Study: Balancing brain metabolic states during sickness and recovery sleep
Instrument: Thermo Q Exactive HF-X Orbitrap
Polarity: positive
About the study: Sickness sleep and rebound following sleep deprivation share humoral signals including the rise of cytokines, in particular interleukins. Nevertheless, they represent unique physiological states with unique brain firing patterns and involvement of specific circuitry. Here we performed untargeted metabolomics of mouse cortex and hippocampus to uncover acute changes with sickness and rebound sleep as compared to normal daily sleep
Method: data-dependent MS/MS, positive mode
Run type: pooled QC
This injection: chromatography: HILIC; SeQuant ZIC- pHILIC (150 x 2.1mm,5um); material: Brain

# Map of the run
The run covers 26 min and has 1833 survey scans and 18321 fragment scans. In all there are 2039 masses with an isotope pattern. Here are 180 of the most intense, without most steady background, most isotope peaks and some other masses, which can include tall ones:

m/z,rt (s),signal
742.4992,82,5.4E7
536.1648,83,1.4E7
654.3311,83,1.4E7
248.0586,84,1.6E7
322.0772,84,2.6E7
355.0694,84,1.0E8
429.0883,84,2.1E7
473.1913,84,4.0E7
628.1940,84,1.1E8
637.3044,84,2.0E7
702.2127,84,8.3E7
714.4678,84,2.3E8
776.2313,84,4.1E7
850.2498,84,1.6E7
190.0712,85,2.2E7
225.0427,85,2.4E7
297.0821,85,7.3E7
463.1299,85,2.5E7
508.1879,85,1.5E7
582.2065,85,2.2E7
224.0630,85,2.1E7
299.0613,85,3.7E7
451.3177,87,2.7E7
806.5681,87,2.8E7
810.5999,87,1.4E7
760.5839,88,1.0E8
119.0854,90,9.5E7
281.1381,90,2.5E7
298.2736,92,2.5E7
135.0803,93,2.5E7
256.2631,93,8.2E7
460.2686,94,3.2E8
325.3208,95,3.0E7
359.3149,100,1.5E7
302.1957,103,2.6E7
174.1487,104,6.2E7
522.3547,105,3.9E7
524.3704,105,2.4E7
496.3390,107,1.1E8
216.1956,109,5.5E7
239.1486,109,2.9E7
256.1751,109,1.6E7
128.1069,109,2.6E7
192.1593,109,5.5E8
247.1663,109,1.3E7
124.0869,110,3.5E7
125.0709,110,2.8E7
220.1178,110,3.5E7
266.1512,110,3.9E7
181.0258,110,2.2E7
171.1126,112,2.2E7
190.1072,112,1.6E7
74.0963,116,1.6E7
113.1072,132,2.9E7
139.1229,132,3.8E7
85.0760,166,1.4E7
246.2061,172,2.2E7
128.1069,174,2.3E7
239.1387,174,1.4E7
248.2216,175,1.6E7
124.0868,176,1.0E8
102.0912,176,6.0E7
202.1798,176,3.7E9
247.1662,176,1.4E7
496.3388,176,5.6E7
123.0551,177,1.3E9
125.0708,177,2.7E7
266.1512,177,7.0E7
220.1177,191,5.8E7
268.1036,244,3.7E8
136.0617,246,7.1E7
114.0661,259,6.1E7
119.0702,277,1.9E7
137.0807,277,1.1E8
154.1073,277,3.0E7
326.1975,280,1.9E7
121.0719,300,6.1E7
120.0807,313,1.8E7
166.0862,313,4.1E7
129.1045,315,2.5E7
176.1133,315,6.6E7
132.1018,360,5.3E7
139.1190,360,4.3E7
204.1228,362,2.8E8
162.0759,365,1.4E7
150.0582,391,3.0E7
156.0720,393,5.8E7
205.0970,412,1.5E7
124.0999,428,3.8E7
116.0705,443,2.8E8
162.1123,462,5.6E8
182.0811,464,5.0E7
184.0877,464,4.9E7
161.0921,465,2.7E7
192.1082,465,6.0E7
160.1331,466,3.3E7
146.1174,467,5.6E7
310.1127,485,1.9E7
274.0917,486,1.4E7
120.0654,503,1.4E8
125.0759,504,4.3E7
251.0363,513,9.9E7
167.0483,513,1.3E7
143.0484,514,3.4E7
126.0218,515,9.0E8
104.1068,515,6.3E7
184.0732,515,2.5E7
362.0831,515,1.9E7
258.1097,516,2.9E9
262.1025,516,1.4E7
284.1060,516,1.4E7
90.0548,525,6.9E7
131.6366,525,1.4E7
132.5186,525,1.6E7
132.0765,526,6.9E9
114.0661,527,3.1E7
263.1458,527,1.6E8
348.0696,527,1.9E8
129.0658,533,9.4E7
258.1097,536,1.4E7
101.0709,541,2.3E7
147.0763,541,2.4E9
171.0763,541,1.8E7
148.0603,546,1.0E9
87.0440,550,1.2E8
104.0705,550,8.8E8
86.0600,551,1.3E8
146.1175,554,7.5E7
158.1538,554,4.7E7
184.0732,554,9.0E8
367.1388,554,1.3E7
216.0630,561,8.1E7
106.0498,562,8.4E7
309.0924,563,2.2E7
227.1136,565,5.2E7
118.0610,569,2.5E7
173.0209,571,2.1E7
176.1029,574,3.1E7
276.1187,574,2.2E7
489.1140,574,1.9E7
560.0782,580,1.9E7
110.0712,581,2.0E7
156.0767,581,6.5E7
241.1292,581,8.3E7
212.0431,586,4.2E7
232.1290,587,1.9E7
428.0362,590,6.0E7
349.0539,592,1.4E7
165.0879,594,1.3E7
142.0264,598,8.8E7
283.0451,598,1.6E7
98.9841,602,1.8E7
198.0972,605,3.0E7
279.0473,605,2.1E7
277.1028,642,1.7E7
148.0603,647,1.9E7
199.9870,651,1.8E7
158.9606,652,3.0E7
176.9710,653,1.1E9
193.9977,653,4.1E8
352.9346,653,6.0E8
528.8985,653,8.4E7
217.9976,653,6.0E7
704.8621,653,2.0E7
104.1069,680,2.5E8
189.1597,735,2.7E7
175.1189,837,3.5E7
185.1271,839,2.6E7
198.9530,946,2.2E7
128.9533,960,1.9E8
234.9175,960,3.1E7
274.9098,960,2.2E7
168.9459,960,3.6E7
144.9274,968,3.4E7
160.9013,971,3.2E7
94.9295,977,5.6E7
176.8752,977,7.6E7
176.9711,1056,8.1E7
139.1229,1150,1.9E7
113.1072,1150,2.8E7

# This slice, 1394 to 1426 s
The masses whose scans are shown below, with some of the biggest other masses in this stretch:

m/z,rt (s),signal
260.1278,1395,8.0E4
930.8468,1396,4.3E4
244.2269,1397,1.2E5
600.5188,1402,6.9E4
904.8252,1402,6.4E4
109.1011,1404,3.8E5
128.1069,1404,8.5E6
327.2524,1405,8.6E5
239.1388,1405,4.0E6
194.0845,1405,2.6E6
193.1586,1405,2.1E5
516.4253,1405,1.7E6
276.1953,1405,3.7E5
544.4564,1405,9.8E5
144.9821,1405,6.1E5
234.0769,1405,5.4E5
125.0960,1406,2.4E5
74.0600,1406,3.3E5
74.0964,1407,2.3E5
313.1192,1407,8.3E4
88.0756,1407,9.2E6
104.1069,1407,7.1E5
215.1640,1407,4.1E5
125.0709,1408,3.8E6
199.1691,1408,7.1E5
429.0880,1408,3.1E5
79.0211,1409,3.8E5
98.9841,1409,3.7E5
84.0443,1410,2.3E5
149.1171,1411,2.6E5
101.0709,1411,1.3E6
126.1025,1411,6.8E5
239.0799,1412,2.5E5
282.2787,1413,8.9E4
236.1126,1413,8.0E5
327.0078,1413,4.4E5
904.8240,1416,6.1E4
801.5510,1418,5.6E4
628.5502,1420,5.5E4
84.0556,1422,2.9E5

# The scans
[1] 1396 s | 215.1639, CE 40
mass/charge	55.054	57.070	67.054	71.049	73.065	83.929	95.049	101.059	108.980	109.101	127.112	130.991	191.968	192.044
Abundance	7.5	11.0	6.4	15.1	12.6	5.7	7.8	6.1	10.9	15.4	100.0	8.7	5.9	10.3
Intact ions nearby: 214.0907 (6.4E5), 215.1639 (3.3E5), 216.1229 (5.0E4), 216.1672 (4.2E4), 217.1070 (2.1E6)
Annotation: The ion is C12H23O3+.
Peak formulas, by exact mass:
  127.112 = C8H15O+ (loss of C4H8O2)
  109.101 = C8H13+
  101.059 = C5H9O2+
  95.049 = C6H7O+
  73.065 = C4H9O+
  71.049 = C4H7O+
  67.054 = C5H7+
  57.070 = C4H9+
  55.054 = C4H7+

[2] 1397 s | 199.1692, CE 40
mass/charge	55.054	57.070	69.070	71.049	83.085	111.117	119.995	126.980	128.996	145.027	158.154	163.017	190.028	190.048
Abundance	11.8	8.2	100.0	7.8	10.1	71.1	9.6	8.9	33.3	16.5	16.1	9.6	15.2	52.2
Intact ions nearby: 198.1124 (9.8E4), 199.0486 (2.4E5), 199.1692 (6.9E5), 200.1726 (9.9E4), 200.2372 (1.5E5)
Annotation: The ion is C12H23O2+.
Peak formulas, by exact mass:
  111.117 = C8H15+ (loss of C4H8O2)
  83.085 = C6H11+
  71.049 = C4H7O+
  69.070 = C5H9+
  57.070 = C4H9+
  55.054 = C4H7+

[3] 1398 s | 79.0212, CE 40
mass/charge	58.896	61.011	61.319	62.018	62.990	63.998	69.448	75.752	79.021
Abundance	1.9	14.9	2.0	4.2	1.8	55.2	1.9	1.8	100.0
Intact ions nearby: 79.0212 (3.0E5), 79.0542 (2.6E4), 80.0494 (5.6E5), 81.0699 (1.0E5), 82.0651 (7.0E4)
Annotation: [M+H]+ of C2H6OS; probably Dimethyl sulfoxide, C[S+](C)[O-] or a near isomer.
Peak formulas, by exact mass:
  79.021 = precursor
  61.011 = C2H5S+ (loss of H2O)
Chance of each structure for C2H6OS [M+H]+:
  Dimethyl sulfoxide, C[S+](C)[O-]: 0.45
  other: 0.55

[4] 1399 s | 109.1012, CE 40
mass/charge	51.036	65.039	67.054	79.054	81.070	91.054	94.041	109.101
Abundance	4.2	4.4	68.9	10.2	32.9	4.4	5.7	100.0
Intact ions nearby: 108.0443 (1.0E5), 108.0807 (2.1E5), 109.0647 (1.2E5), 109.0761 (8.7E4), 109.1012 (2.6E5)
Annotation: The ion is C8H13+.
Peak formulas, by exact mass:
  109.101 = precursor
  81.070 = C6H9+ (loss of C2H4)
  79.054 = C6H7+ (loss of C2H6)
  67.054 = C5H7+ (loss of C3H6)
  65.039 = C5H5+ (loss of C3H8)

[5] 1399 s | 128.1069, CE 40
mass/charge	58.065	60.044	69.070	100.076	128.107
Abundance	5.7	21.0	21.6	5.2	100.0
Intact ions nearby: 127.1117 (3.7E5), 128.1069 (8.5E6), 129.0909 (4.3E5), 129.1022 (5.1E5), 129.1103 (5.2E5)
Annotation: The ion is C7H14NO+.
Peak formulas, by exact mass:
  128.107 = precursor
  100.076 = C5H10NO+ (loss of C2H4)
  69.070 = C5H9+ (loss of C2H5NO)
  60.044 = C2H6NO+ (loss of C5H8)
  58.065 = C3H8N+ (loss of C4H6O)
Chance of each structure for C7H13NO [M+H]+:
  N-cyclopentylacetamide, CC(=O)NC1CCCC1: 0.17
  2,4,4-trimethyl-5,6-dihydro-1,3-oxazine, CC1=NC(C)(C)CCO1: 0.04
  other: 0.79

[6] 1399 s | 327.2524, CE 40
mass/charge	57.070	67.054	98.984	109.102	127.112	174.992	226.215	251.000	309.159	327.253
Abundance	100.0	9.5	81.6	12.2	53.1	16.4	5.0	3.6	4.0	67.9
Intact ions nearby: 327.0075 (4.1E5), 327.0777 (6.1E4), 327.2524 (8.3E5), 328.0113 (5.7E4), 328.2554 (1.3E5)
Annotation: The ion is C19H35O4+. Possibly formed in the source.
Peak formulas, by exact mass:
  327.253 = precursor
  127.112 = C8H15O+
  109.102 = C8H13+
  67.054 = C5H7+
  57.070 = C4H9+

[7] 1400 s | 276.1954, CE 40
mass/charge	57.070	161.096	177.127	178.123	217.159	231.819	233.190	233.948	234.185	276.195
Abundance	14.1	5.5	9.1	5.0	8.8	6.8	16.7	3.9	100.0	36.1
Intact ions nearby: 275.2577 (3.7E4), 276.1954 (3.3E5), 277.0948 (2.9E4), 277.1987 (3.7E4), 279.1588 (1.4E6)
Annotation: The ion is C17H26NO2+.
Peak formulas, by exact mass:
  276.195 = precursor
  234.185 = C15H24NO+ (loss of C2H2O)
  233.190 = C16H25O+ (loss of HNCO)
  217.159 = C15H21O+ (loss of C2H5NO)
  178.123 = C11H16NO+ (loss of C6H10O)
  177.127 = C12H17O+ (loss of C5H9NO)
  161.096 = C11H13O+
  57.070 = C4H9+

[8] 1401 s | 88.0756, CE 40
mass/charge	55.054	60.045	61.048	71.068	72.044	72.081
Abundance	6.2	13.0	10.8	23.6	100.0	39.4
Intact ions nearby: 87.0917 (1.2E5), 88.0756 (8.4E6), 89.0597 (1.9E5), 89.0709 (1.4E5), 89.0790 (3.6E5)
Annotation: The ion is C4H10NO+. Possibly formed in the source.
Peak formulas, by exact mass:
  72.044 = C3H6NO+ (loss of CH4)
  60.045 = C2H6NO+ (loss of C2H4)

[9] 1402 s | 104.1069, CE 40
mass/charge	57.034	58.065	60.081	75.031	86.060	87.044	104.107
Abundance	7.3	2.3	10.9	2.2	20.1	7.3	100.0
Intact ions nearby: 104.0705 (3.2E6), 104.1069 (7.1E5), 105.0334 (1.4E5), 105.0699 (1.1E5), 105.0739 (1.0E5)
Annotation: The ion is C5H14NO+. The spectrum may be mixed.

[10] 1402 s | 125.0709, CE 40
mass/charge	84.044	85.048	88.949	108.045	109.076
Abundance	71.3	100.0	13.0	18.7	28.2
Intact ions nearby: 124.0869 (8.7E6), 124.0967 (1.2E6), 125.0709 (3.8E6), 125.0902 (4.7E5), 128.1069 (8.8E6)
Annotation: The ion is C6H9N2O+.

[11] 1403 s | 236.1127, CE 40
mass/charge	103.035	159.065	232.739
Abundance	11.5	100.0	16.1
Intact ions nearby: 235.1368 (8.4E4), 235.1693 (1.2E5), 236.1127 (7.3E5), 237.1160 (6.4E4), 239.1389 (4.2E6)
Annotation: [M+NH4]+ of C9H14O6; a weak lead is triacetin, CC(=O)OCC(COC(C)=O)OC(C)=O or something close to it.
Peak formulas, by exact mass:
  159.065 = C7H11O4+ (loss of C2H7NO2)
Chance of each structure for C9H14O6 [M+NH4]+:
  triacetin, CC(=O)OCC(COC(C)=O)OC(C)=O: 0.41
  other: 0.59

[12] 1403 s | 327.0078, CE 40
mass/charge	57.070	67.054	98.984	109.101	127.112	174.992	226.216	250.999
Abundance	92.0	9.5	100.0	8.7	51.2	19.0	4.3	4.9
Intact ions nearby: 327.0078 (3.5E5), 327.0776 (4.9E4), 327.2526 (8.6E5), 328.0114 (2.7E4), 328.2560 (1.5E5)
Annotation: Tentative composition C9H19Cl3O4P+. The spectrum may be mixed.
Peak formulas, by exact mass:
  127.112 = C8H15O+
  109.101 = C8H13+
  67.054 = C5H7+
  57.070 = C4H9+

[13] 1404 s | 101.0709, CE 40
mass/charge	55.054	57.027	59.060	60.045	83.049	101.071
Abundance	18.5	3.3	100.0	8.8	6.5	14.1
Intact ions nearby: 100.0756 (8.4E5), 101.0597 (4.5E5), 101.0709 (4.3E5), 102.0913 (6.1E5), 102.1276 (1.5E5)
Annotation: C4H9N2O+; most likely C4H8N2O as [M+H]+. No structure assigned.
Peak formulas, by exact mass:
  101.071 = precursor
  60.045 = C2H6NO+ (loss of C2H3N)
  59.060 = C2H7N2+ (loss of C2H2O)

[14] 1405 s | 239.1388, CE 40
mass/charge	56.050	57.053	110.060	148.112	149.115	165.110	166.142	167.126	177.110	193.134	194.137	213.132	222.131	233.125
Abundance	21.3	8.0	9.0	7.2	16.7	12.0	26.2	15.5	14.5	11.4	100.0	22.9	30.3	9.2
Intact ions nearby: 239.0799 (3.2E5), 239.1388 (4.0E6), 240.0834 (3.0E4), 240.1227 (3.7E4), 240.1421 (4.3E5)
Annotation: Tentative composition C12H19N2O3+. Another ion of the same compound would help confirm this. Some main peaks are unassigned, so the spectrum may be mixed.

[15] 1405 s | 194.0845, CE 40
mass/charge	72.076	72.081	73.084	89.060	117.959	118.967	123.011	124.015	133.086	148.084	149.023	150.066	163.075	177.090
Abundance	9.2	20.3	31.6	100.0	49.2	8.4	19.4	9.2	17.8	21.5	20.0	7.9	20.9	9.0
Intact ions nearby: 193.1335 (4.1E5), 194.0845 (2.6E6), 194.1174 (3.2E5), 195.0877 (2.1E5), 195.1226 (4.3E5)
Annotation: Tentative composition C7H16NO3S+.
Peak formulas, by exact mass:
  133.086 = C6H13O3+ (loss of CH3NS)
  123.011 = C3H7O3S+ (loss of C4H9N)
  89.060 = C4H9O2+
  72.081 = C4H10N+

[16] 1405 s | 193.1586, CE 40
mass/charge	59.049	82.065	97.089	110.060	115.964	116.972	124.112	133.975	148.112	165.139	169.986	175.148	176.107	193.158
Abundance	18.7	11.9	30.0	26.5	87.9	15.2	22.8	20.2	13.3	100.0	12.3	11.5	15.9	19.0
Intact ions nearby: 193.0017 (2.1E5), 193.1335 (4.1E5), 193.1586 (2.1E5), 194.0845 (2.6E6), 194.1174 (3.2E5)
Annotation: C13H21O+; most likely C13H20O as [M+H]+. No structure assigned. Some main peaks are unassigned, so the spectrum may be mixed. The spectrum may be mixed.

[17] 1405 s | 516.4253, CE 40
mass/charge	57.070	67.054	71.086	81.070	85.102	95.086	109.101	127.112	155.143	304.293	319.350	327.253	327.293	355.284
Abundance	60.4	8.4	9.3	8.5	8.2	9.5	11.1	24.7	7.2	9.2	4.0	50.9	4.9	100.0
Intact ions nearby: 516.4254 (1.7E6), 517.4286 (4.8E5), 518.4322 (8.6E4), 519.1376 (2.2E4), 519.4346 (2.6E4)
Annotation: C29H58NO6+; most likely C29H54O6 as [M+NH4]+. No structure assigned. Likely class: Glycerolipids.
Peak formulas, by exact mass:
  355.284 = C21H39O4+
  327.253 = C19H35O4+
  155.143 = C10H19O+
  127.112 = C8H15O+
  109.101 = C8H13+
  95.086 = C7H11+
  85.102 = C6H13+
  81.070 = C6H9+
  71.086 = C5H11+
  67.054 = C5H7+
  57.070 = C4H9+

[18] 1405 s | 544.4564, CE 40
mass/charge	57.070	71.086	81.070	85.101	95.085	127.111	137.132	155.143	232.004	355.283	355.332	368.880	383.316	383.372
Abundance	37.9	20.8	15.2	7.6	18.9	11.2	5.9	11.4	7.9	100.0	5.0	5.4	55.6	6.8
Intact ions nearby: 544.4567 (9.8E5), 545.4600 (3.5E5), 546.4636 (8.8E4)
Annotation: C31H62NO6+; most likely C31H58O6 as [M+NH4]+. No structure assigned. Likely class: Glycerolipids.
Peak formulas, by exact mass:
  383.316 = C23H43O4+
  355.283 = C21H39O4+
  155.143 = C10H19O+
  137.132 = C10H17+
  127.111 = C8H15O+
  95.085 = C7H11+
  85.101 = C6H13+
  81.070 = C6H9+
  71.086 = C5H11+
  57.070 = C4H9+

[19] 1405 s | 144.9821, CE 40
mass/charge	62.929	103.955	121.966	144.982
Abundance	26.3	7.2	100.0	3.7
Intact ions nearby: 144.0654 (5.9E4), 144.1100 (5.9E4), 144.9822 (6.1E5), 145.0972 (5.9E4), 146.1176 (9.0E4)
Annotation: Likely inorganic or metal-containing ion.

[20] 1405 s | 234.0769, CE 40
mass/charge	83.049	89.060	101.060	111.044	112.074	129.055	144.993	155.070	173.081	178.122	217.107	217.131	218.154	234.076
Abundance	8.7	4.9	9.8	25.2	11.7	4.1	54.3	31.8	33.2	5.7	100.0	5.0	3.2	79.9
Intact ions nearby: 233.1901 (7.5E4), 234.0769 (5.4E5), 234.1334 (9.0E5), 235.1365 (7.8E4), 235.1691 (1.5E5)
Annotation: Tentative composition C7H17NNaO4S+. The spectrum may be mixed.

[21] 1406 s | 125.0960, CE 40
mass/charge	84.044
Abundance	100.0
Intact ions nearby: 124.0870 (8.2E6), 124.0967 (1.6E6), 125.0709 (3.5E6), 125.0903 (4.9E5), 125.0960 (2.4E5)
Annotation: Tentative composition C8H13O+. The spectrum may be mixed.

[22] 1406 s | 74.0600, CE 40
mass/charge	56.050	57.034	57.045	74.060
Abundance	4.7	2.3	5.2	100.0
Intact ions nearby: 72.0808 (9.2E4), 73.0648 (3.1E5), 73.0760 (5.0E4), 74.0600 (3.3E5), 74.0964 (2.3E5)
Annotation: C3H8NO+; most likely C3H7NO as [M+H]+. No structure assigned.
Peak formulas, by exact mass:
  74.060 = precursor
  57.034 = C3H5O+ (loss of NH3)
  56.050 = C3H6N+ (loss of H2O)
Chance of each structure for C3H7NO [M+H]+:
  Propanamide, CCC(N)=O: 0.22
  Aminoacetone, CC(=O)CN: 0.09
  N-Methylacetamide, CNC(C)=O: 0.08
  Isoxazolidine, C1CNOC1: 0.07
  Oxazolidine, C1COCN1: 0.06
  other: 0.48

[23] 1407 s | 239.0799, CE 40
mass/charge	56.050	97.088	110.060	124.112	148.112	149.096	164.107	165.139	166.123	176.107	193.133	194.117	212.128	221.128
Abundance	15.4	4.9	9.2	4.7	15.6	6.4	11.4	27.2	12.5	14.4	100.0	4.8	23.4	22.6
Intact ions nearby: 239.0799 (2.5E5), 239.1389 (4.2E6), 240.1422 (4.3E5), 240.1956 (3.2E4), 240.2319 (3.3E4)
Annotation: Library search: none. Formula: undetermined. By mass alone: 110.060 C6H8NO+, 56.050 C3H6N+. The spectrum may be mixed.

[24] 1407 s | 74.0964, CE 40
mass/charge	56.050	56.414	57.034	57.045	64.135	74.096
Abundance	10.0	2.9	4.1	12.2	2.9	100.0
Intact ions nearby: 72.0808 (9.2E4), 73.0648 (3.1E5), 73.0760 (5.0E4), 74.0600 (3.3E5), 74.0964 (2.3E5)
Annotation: Tentative composition C4H12N+. Possibly formed in the source. The spectrum may be mixed.

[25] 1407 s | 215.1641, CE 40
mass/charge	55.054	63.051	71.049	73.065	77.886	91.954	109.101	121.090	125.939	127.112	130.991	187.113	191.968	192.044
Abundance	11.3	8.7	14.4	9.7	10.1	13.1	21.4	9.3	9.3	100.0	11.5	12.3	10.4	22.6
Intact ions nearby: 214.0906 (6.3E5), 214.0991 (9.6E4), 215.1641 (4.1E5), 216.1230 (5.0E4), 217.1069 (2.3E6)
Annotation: C12H23O3+; most likely C12H22O3 as [M+H]+. No structure assigned. This scan alone may not settle the call.
Peak formulas, by exact mass:
  127.112 = C8H15O+ (loss of C4H8O2)
  109.101 = C8H13+
  73.065 = C4H9O+
  71.049 = C4H7O+
  55.054 = C4H7+

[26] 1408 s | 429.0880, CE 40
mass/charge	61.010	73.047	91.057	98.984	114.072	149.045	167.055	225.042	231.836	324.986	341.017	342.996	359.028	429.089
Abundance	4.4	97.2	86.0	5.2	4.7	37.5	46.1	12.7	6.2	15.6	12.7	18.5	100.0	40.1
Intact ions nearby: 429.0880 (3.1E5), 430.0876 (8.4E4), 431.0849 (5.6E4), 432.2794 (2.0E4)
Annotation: Likely siloxane background ion.

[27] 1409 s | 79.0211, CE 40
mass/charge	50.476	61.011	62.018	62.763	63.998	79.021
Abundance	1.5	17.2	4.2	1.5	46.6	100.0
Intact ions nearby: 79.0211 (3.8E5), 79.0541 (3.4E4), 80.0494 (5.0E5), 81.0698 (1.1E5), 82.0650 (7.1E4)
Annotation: [M+H]+ of C2H6OS; best candidate, uncertain: Dimethyl sulfoxide, C[S+](C)[O-].
Peak formulas, by exact mass:
  79.021 = precursor
  61.011 = C2H5S+ (loss of H2O)
Chance of each structure for C2H6OS [M+H]+:
  Dimethyl sulfoxide, C[S+](C)[O-]: 0.65
  other: 0.35

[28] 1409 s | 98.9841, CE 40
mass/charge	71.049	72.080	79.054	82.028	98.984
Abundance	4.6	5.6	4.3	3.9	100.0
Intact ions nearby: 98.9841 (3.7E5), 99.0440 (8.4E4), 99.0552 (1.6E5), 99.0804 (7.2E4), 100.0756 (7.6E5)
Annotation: Tentative composition C2H4KO2+. Possibly formed in the source. The spectrum may be mixed.

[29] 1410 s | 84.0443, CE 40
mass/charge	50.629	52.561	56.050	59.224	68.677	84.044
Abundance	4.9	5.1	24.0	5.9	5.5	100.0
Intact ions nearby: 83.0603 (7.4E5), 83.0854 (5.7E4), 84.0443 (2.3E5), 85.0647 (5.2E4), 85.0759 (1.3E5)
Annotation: The ion is C4H6NO+. Possibly formed in the source.
Peak formulas, by exact mass:
  84.044 = precursor
  56.050 = C3H6N+ (loss of CO)

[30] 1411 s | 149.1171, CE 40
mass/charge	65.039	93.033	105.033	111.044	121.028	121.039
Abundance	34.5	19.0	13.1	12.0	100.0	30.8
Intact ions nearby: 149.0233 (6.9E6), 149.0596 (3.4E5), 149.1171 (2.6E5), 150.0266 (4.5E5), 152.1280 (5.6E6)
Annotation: Tentative composition C7H17O3+. The spectrum may be mixed.

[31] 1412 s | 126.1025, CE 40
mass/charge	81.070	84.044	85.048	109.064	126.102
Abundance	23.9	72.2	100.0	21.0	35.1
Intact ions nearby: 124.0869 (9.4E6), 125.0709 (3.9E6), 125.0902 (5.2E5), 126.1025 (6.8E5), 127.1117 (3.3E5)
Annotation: Tentative composition C6H12N3+.

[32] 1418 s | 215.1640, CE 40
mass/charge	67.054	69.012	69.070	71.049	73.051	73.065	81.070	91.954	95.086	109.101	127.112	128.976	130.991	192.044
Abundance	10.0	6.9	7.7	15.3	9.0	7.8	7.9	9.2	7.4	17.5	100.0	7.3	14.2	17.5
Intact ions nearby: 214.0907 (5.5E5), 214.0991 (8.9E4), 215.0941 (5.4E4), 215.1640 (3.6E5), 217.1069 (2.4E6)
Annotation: C12H23O3+; most likely C12H22O3 as [M+H]+. No structure assigned.
Peak formulas, by exact mass:
  127.112 = C8H15O+ (loss of C4H8O2)
  109.101 = C8H13+
  95.086 = C7H11+
  81.070 = C6H9+
  73.065 = C4H9O+
  71.049 = C4H7O+
  69.070 = C5H9+
  67.054 = C5H7+

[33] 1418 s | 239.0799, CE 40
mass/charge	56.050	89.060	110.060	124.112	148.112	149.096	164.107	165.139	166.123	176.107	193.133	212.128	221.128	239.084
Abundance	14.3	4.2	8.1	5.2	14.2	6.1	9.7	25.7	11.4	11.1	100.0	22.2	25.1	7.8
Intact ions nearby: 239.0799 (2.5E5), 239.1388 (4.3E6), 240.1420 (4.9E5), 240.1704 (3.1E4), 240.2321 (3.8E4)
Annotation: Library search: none. Formula: undetermined. By mass alone: 110.060 C6H8NO+, 56.050 C3H6N+. The spectrum may be mixed.

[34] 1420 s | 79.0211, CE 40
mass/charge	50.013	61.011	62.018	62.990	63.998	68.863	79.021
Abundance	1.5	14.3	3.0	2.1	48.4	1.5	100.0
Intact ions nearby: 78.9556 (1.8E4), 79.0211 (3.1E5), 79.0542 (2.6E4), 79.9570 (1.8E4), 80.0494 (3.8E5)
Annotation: [M+H]+ of C2H6OS; probably Dimethyl sulfoxide, C[S+](C)[O-] or a near isomer.
Peak formulas, by exact mass:
  79.021 = precursor
  62.990 = CH3OS+ (loss of CH4)
  61.011 = C2H5S+ (loss of H2O)
Chance of each structure for C2H6OS [M+H]+:
  Dimethyl sulfoxide, C[S+](C)[O-]: 0.39
  other: 0.61

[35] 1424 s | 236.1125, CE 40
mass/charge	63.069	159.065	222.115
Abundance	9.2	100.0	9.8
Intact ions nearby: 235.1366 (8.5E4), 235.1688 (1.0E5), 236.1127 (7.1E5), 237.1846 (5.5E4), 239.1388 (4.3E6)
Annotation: [M+NH4]+ of C9H14O6; a weak lead is triacetin, CC(=O)OCC(COC(C)=O)OC(C)=O or something close to it.
Peak formulas, by exact mass:
  159.065 = C7H11O4+ (loss of C2H7NO2)
Chance of each structure for C9H14O6 [M+NH4]+:
  triacetin, CC(=O)OCC(COC(C)=O)OC(C)=O: 0.45
  other: 0.55

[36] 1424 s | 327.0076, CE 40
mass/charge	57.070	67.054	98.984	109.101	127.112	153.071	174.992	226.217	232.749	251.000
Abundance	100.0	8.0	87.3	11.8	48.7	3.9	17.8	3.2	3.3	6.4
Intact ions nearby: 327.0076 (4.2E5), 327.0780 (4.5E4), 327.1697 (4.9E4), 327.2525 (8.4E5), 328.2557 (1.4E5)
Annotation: Tentative composition C9H19Cl3O4P+. The spectrum may be mixed.
Peak formulas, by exact mass:
  127.112 = C8H15O+
  109.101 = C8H13+
  67.054 = C5H7+
  57.070 = C4H9+

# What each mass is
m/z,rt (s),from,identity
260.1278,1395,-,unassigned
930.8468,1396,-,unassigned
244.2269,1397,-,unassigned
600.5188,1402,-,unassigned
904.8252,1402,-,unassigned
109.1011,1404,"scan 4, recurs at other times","C8H13+ (perhaps background, or a peak's tail)"
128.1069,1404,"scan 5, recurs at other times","C7H14NO+ (perhaps background, or a peak's tail)"
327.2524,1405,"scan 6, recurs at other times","probably C19H35O4+ (perhaps background, or a peak's tail)"
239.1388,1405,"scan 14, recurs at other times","tentatively C12H19N2O3+ (the spectrum may be mixed) (perhaps background, or a peak's tail)"
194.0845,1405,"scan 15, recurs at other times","tentatively C7H16NO3S+ (perhaps background, or a peak's tail)"
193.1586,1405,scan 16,probably C13H20O [M+H]+ (the spectrum may be mixed)
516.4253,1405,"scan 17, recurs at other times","probably C29H54O6 [M+NH4]+ (perhaps background, or a peak's tail)"
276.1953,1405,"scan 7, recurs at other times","C17H26NO2+ (perhaps background, or a peak's tail)"
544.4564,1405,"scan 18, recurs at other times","probably C31H58O6 [M+NH4]+ (perhaps background, or a peak's tail)"
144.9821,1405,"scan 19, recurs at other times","probably an inorganic or metal-containing ion (perhaps background, or a peak's tail)"
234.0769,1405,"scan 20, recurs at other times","tentatively C7H17NNaO4S+ (the spectrum may be mixed) (perhaps background, or a peak's tail)"
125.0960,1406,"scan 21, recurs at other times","tentatively C8H13O+ (the spectrum may be mixed) (perhaps background, or a peak's tail)"
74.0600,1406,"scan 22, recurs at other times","probably C3H7NO [M+H]+ (perhaps background, or a peak's tail)"
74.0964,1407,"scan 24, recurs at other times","tentatively C4H12N+ (the spectrum may be mixed) (perhaps background, or a peak's tail)"
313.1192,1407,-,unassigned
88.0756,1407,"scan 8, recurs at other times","C4H10NO+ (perhaps background, or a peak's tail)"
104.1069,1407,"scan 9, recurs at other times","probably C5H14NO+ (the spectrum may be mixed) (perhaps background, or a peak's tail)"
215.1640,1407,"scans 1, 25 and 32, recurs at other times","probably C12H22O3 [M+H]+ (perhaps background, or a peak's tail)"
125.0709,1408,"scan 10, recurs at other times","probably C6H9N2O+ (perhaps background, or a peak's tail)"
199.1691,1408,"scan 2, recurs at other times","C12H23O2+ (perhaps background, or a peak's tail)"
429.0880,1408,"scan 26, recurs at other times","probably a siloxane background ion (perhaps background, or a peak's tail)"
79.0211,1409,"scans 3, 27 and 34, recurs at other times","likely Dimethyl sulfoxide or an isomer, C2H6OS [M+H]+, usually a lab contaminant (perhaps background, or a peak's tail)"
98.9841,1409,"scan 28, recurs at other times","tentatively C2H4KO2+ (the spectrum may be mixed) (perhaps background, or a peak's tail)"
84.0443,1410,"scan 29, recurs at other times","probably C4H6NO+ (perhaps background, or a peak's tail)"
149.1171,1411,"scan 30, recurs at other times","tentatively C7H17O3+ (the spectrum may be mixed) (perhaps background, or a peak's tail)"
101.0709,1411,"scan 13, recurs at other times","probably C4H8N2O [M+H]+ (perhaps background, or a peak's tail)"
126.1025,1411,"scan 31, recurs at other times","tentatively C6H12N3+ (perhaps background, or a peak's tail)"
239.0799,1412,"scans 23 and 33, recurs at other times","unassigned (perhaps background, or a peak's tail)"
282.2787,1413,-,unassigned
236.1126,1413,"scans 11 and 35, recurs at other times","tentatively triacetin or an isomer, C9H14O6 [M+NH4]+ (perhaps background, or a peak's tail)"
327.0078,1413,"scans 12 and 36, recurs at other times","tentatively C9H19Cl3O4P+ (the spectrum may be mixed) (perhaps background, or a peak's tail)"
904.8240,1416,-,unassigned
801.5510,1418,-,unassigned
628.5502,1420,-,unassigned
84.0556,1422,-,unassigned